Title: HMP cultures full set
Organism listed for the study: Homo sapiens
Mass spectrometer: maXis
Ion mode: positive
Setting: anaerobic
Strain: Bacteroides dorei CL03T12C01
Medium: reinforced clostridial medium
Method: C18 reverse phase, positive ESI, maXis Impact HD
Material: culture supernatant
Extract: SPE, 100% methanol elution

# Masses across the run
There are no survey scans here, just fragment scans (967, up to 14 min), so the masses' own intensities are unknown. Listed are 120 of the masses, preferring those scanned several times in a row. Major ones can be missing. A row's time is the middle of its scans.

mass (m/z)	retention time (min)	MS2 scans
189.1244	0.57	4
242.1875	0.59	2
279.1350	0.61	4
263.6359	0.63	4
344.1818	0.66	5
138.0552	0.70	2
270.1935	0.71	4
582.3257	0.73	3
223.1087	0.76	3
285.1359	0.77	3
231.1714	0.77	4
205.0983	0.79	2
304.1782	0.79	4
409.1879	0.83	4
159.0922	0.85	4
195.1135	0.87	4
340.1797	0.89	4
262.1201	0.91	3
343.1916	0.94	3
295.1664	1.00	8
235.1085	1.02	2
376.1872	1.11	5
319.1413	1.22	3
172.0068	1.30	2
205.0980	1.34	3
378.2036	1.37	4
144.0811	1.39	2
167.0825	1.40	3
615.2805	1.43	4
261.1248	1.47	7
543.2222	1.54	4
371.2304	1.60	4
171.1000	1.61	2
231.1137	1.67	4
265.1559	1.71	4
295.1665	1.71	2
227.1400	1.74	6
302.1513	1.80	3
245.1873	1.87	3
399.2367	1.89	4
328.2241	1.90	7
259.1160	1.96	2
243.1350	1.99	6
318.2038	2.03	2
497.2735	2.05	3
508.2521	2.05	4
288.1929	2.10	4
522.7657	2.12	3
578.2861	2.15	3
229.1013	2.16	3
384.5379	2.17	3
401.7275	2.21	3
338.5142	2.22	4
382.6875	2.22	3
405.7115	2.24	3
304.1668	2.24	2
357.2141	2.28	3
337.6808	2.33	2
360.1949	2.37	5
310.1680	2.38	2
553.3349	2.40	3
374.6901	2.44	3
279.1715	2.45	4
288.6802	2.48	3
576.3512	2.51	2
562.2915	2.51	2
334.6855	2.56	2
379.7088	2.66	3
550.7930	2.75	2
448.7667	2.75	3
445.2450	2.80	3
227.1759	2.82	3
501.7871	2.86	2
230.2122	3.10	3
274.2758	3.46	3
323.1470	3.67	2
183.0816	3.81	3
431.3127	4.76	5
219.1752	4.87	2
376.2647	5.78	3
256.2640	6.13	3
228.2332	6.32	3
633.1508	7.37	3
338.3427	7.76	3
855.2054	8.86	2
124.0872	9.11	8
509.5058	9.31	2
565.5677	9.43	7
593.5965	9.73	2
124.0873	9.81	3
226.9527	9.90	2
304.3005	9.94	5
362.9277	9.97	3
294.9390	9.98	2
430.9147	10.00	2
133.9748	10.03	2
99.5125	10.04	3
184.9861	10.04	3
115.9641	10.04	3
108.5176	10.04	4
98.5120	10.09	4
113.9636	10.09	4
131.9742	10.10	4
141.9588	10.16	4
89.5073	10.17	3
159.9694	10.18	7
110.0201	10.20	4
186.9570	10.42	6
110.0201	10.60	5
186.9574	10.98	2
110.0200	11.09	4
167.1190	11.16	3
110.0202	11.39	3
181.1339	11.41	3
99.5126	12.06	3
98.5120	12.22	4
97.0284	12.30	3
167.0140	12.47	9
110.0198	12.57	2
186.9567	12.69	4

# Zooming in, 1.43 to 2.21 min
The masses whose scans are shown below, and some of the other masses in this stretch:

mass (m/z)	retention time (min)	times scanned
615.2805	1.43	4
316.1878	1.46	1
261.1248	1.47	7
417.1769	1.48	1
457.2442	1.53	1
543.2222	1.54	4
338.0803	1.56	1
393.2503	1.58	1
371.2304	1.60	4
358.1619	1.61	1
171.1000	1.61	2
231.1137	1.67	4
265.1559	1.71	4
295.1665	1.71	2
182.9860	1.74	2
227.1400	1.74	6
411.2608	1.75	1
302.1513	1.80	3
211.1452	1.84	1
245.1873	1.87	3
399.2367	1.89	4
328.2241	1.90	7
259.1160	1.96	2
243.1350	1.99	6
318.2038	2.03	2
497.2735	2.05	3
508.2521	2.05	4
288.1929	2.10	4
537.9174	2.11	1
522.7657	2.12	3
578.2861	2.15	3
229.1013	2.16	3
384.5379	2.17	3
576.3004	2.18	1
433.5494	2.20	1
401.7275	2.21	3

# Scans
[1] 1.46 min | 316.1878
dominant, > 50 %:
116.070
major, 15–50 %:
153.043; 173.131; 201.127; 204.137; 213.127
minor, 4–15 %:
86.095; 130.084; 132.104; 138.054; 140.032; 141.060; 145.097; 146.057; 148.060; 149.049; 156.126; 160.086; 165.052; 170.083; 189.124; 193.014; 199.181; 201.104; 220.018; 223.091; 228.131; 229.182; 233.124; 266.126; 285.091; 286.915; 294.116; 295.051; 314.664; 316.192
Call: C14H26N3O5+; most likely C14H25N3O5 as [M+H]+. No structure assigned. This scan alone may not settle the call. Confidence 0.73.
Ranked candidates for C14H25N3O5 [M+H]+:
  Ser-Leu-Pro, CC(C)CC(NC(=O)C(N)CO)C(=O)N1CCCC1C(=O)O: 12%
  Ser-Ile-Pro, CCC(C)C(NC(=O)C(N)CO)C(=O)N1CCCC1C(=O)O: 11%
  Thr-Val-Pro, CC(C)C(NC(=O)C(N)C(C)O)C(=O)N1CCCC1C(=O)O: 10%
  Leu-Ser-Pro, CC(C)CC(N)C(=O)NC(CO)C(=O)N1CCCC1C(=O)O: 7%
  Ile-Ser-Pro, CCC(C)C(N)C(=O)NC(CO)C(=O)N1CCCC1C(=O)O: 6%
  other: 54%
Peak assignments:
  266.126 = C13H18N2O4+•
  229.182 = C13H25O3+ (loss of CHN3O2)
  213.127 = C13H15N3+•
  201.127 = C12H15N3+•
  201.104 = C12H13N2O+
  199.181 = C11H23N2O+
  189.124 = C8H17N2O3+
  170.083 = C8H12NO3+
  165.052 = C4H9N2O5+
  160.086 = C9H10N3+
  153.043 = C7H7NO3+•
  148.060 = C5H10NO4+
  145.097 = C6H13N2O2+
  138.054 = C7H8NO2+
  116.070 = C5H10NO2+
  86.095 = C5H12N+

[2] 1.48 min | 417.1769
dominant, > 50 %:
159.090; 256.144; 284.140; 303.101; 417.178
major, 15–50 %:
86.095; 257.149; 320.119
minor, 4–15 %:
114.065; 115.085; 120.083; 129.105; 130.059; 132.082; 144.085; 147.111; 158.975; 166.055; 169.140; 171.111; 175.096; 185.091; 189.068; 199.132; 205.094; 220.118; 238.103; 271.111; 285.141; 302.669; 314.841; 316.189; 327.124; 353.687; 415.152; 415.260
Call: C20H25N4O6+; most likely C20H24N4O6 as [M+H]+. No structure assigned. Confidence 0.80.
Ranked candidates for C20H24N4O6 [M+H]+:
  O=C(O)CC(NC(=O)C(Cc1c[nH]c2ccccc12)NC(=O)C1CCCN1)C(=O)O: 18%
  NC(Cc1c[nH]c2ccccc12)C(=O)N1CCCC1C(=O)NC(CC(=O)O)C(=O)O: 4%
  other: 78%
Peak assignments:
  417.178 = C20H25N4O6+ (precursor)
  316.189 = C17H24N4O2+•
  303.101 = C18H13N3O2+•
  284.140 = C16H18N3O2+
  256.144 = C15H18N3O+
  238.103 = C7H16N3O6+
  220.118 = C9H18NO5+
  205.094 = C6H13N4O4+
  189.068 = C10H9N2O2+
  185.091 = C8H13N2O3+
  86.095 = C5H12N+

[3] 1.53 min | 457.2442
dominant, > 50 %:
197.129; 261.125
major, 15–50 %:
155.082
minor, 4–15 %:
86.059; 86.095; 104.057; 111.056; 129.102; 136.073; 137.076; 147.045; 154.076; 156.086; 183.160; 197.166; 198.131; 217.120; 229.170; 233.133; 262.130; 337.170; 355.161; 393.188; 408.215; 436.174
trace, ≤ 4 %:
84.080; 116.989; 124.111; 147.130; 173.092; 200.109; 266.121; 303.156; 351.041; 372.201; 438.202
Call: Ion formula probably C24H33N4O5+. Confidence 0.60.
Ranked candidates for C24H32N4O5 [M+H]+:
  Mabetailiamide, CC(C)C1NC(=O)C2CCCN2C(=O)C(Cc2ccc(O)cc2)NC(=O)C2CCCN2C1=O: 14%
  CC=C1NC(=O)C(Cc2ccc(O)cc2)NC(=O)C2CCCN2C(=O)C(CC(C)C)NC1=O (in silico): 3%
  other: 83%
Peak assignments:
  261.125 = C14H17N2O3+
  233.133 = C18H17+
  229.170 = C15H21N2+
  217.120 = C9H17N2O4+
  197.166 = C11H21N2O+
  197.129 = C10H17N2O2+
  183.160 = C9H19N4+
  155.082 = C7H11N2O2+
  147.045 = C9H7O2+
  136.073 = C3H10N3O3+
  129.102 = C6H13N2O+
  111.056 = C5H7N2O+

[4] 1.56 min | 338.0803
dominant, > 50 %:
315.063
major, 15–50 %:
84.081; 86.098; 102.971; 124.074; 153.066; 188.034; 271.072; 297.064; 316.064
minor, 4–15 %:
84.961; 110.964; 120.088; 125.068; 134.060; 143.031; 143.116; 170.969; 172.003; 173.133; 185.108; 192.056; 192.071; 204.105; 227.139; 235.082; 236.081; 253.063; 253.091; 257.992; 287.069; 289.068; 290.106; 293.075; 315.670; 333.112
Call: By mass alone: 173.133 C13H17+, 84.081 C5H10N+. Often a marker: 84.081 (lysine or pipecolate immonium); isomers are possible.

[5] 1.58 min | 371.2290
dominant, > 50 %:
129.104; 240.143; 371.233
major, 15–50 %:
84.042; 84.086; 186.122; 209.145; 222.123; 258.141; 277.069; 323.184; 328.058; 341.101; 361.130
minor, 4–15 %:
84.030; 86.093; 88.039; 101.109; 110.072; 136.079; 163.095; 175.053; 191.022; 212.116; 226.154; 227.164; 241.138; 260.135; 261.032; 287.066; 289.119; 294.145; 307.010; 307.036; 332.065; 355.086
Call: Ion formula probably C17H31N4O5+. This scan alone may not settle the call.

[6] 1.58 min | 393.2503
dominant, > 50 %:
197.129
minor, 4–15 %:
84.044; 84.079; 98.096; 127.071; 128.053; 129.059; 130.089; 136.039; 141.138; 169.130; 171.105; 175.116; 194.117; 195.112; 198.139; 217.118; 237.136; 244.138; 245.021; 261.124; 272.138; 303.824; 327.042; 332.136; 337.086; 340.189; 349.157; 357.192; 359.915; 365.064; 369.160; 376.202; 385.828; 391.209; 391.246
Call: Ion formula probably C20H33N4O4+. Confidence 0.58.
Peak assignments:
  261.124 = C14H17N2O3+
  237.136 = C11H17N4O2+
  217.118 = C9H17N2O4+
  197.129 = C10H17N2O2+
  195.112 = C10H15N2O2+
  141.138 = C8H17N2+
  136.039 = C7H6NO2+
  98.096 = C6H12N+
  84.044 = C4H6NO+

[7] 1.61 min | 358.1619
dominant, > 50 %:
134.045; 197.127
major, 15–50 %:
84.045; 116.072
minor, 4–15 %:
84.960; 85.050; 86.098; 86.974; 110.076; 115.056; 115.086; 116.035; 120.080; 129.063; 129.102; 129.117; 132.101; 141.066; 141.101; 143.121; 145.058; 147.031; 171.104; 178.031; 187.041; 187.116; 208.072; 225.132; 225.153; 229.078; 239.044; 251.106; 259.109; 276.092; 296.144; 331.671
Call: By mass alone: 120.080 C8H10N+, 116.035 C4H6NO3+, 115.086 C5H11N2O+, 84.045 C4H6NO+. Often a marker: 84.045 (glutamate or glutamine fragment); isomers are possible.

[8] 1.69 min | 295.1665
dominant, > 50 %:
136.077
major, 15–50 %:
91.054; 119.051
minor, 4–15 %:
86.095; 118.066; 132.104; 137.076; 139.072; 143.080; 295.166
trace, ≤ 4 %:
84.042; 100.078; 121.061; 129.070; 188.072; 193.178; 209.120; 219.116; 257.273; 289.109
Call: [M+H]+ of C15H22N2O4; a weak lead is H-Tyr-Ile-OH, CCC(C)C(NC(=O)C(N)Cc1ccc(O)cc1)C(=O)O or something close to it. This scan alone may not settle the call. Confidence 0.54.
Ranked candidates for C15H22N2O4 [M+H]+:
  H-Tyr-Ile-OH, CCC(C)C(NC(=O)C(N)Cc1ccc(O)cc1)C(=O)O: 12%
  H-Tyr-Leu-OH, CC(C)CC(NC(=O)C(N)Cc1ccc(O)cc1)C(=O)O: 6%
  other: 82%
Peak assignments:
  295.166 = C15H23N2O4+ (precursor)
  139.072 = C3H11N2O4+
  136.077 = C8H10NO+
  118.066 = C8H8N+
  91.054 = C7H7+

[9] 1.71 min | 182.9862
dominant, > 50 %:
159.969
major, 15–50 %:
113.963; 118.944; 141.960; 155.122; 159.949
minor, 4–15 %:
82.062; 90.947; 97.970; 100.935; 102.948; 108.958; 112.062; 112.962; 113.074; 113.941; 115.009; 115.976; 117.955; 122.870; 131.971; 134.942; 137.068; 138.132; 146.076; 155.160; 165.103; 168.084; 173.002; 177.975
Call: Likely inorganic or metal-containing ion. This scan alone may not settle the call. Confidence 0.71.

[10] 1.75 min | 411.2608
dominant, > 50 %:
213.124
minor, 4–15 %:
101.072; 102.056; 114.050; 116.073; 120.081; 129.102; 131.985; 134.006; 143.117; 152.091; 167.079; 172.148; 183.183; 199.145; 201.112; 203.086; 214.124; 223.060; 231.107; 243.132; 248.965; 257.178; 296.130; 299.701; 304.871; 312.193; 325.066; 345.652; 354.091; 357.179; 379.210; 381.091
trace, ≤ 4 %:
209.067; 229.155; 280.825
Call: Ion formula probably C25H35N2O3+. This scan alone may not settle the call. Confidence 0.73.
Peak assignments:
  296.130 = C18H18NO3+
  213.124 = C10H17N2O3+
  203.086 = C16H11+
  199.145 = C10H19N2O2+
  143.117 = C7H15N2O+
  129.102 = C6H13N2O+
  120.081 = C8H10N+
  102.056 = C4H8NO2+
  101.072 = C4H9N2O+

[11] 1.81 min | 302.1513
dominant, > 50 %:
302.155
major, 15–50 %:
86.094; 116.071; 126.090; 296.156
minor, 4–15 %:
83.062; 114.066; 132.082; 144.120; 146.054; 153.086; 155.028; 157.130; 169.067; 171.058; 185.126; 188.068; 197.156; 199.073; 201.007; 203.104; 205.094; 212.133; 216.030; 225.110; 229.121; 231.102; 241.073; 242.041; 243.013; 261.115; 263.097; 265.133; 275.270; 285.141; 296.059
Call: By mass alone: 132.082 C9H10N+, 116.071 C5H10NO2+, 83.062 C4H7N2+.

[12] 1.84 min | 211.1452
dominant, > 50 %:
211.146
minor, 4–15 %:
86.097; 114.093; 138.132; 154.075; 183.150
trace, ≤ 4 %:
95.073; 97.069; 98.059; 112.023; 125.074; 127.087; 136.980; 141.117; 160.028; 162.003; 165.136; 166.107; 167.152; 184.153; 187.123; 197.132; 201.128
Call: Neutral losses: CO to 183.150. By mass alone: 114.093 C6H12NO+, 86.097 C5H12N+. Often a marker: 86.097 (leucine or isoleucine immonium); isomers are possible. Candidate ion formulas, none certain: C11H19N2O2+, score 0.36.

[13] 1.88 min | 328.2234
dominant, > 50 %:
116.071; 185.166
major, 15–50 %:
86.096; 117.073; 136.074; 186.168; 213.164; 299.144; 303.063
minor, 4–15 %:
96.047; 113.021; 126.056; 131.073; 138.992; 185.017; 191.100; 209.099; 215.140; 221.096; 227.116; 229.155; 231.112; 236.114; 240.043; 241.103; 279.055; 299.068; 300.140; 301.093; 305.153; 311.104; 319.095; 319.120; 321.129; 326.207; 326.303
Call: C16H30N3O4+; most likely C16H29N3O4 as [M+H]+. No structure assigned. Confidence 0.93. Likely class: Carboxylic acids and derivatives.
Ranked candidates for C16H29N3O4 [M+H]+:
  Val-Leu-Pro, CC(C)CC(NC(=O)C(N)C(C)C)C(=O)N1CCCC1C(=O)O: 29%
  Val-Ile-Pro, CCC(C)C(NC(=O)C(N)C(C)C)C(=O)N1CCCC1C(=O)O: 14%
  Ile-Val-Pro, CCC(C)C(N)C(=O)NC(C(=O)N1CCCC1C(=O)O)C(C)C: 6%
  Leu-Val-Pro, CC(C)CC(N)C(=O)NC(C(=O)N1CCCC1C(=O)O)C(C)C: 5%
  other: 46%
Peak assignments:
  229.155 = C11H21N2O3+ (loss of C5H9NO)
  215.140 = C10H19N2O3+
  185.166 = C10H21N2O+
  126.056 = C6H8NO2+
  116.071 = C5H10NO2+
  86.096 = C5H12N+

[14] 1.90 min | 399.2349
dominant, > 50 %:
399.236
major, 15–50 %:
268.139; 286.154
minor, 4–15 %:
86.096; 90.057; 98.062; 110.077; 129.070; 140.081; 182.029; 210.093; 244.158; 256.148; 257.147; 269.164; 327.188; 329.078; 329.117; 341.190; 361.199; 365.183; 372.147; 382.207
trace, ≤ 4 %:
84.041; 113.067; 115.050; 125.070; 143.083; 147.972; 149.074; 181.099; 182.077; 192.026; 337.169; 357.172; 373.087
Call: Neutral losses: NH3 to 382.207. By mass alone: 129.070 C10H9+, 115.050 C4H7N2O2+, 86.096 C5H12N+. Often a marker: 86.096 (leucine or isoleucine immonium); isomers are possible. Candidate ion formulas, none certain: C17H31N6O5+, score 0.11.

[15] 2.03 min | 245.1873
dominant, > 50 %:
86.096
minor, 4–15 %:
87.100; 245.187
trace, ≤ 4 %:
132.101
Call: C12H25N2O3+; most likely C12H24N2O3 as [M+H]+. No structure assigned. This scan alone may not settle the call. Confidence 0.87.
Ranked candidates for C12H24N2O3 [M+H]+:
  Leucylleucine, CC(C)CC(N)C(=O)NC(CC(C)C)C(=O)O: 14%
  H-Leu-Ile-OH, CCC(C)C(NC(=O)C(N)CC(C)C)C(=O)O: 6%
  H-Ile-Leu-OH, CCC(C)C(N)C(=O)NC(CC(C)C)C(=O)O: 3%
  other: 77%
Peak assignments:
  245.187 = C12H25N2O3+ (precursor)
  86.096 = C5H12N+

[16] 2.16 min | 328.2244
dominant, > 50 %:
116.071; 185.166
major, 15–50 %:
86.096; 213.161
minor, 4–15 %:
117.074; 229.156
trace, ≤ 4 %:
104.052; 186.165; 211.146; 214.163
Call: C16H30N3O4+; most likely C16H29N3O4 as [M+H]+. No structure assigned. Confidence 0.96. Likely class: Carboxylic acids and derivatives.
Ranked candidates for C16H29N3O4 [M+H]+:
  Ile-Val-Pro, CCC(C)C(N)C(=O)NC(C(=O)N1CCCC1C(=O)O)C(C)C: 10%
  Val-Ile-Pro, CCC(C)C(NC(=O)C(N)C(C)C)C(=O)N1CCCC1C(=O)O: 8%
  Leu-Val-Pro, CC(C)CC(N)C(=O)NC(C(=O)N1CCCC1C(=O)O)C(C)C: 6%
  Val-Leu-Pro, CC(C)CC(NC(=O)C(N)C(C)C)C(=O)N1CCCC1C(=O)O: 4%
  other: 72%
Peak assignments:
  229.156 = C11H21N2O3+ (loss of C5H9NO)
  213.161 = C11H21N2O2+
  185.166 = C10H21N2O+
  116.071 = C5H10NO2+
  86.096 = C5H12N+

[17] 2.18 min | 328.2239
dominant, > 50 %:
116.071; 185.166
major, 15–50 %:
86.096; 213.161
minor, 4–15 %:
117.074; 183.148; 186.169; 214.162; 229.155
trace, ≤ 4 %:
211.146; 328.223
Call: C16H30N3O4+; most likely C16H29N3O4 as [M+H]+. No structure assigned. Confidence 1.00. Likely class: Carboxylic acids and derivatives.
Ranked candidates for C16H29N3O4 [M+H]+:
  Val-Leu-Pro, CC(C)CC(NC(=O)C(N)C(C)C)C(=O)N1CCCC1C(=O)O: 29%
  Val-Ile-Pro, CCC(C)C(NC(=O)C(N)C(C)C)C(=O)N1CCCC1C(=O)O: 14%
  Ile-Val-Pro, CCC(C)C(N)C(=O)NC(C(=O)N1CCCC1C(=O)O)C(C)C: 6%
  Leu-Val-Pro, CC(C)CC(N)C(=O)NC(C(=O)N1CCCC1C(=O)O)C(C)C: 5%
  other: 46%
Peak assignments:
  328.223 = C16H30N3O4+ (precursor)
  229.155 = C11H21N2O3+ (loss of C5H9NO)
  213.161 = C11H21N2O2+
  185.166 = C10H21N2O+
  183.148 = C10H19N2O+
  116.071 = C5H10NO2+
  86.096 = C5H12N+

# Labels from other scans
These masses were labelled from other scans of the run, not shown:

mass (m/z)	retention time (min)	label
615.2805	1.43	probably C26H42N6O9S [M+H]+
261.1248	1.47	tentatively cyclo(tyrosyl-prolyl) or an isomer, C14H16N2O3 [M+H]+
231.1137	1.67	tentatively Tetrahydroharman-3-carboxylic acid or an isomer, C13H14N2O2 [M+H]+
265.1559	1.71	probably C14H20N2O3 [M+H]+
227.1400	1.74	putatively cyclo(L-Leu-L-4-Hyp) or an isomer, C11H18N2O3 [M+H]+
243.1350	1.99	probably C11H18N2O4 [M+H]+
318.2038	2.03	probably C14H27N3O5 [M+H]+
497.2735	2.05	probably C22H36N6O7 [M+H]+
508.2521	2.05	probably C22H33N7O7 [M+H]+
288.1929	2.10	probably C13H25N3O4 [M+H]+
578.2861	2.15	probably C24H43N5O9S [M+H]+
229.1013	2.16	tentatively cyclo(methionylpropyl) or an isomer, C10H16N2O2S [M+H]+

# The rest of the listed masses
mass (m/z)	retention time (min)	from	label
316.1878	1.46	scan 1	probably C14H25N3O5 [M+H]+
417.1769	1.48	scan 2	probably C20H24N4O6 [M+H]+
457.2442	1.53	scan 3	tentatively C24H33N4O5+
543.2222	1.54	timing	probably [2M+Na]+ of the molecule that gives 261.1248 (tentatively cyclo(tyrosyl-prolyl) or an isomer)
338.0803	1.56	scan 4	unknown
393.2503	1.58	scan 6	tentatively C20H33N4O4+
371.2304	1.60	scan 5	tentatively C17H31N4O5+
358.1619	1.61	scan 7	unknown
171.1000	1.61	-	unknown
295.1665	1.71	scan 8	tentatively H-Tyr-Ile-OH or an isomer, C15H22N2O4 [M+H]+
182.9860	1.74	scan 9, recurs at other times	probably an inorganic or metal-containing ion (perhaps background, or a peak's tail)
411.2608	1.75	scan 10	tentatively C25H35N2O3+
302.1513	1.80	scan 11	unknown
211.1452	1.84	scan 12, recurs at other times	unknown (perhaps background, or a peak's tail)
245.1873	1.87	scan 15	probably C12H24N2O3 [M+H]+
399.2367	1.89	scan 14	unknown
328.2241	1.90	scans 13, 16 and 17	probably C16H29N3O4 [M+H]+
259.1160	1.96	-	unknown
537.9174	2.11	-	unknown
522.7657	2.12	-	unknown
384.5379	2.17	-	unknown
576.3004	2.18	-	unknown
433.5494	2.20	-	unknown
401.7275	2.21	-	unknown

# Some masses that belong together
- At 1.47 min, 2 masses probably come from one molecule, tentatively cyclo(tyrosyl-prolyl) or an isomer (C14H16N2O3): 261.1248 [M+H]+ and 543.2222 [2M+Na]+.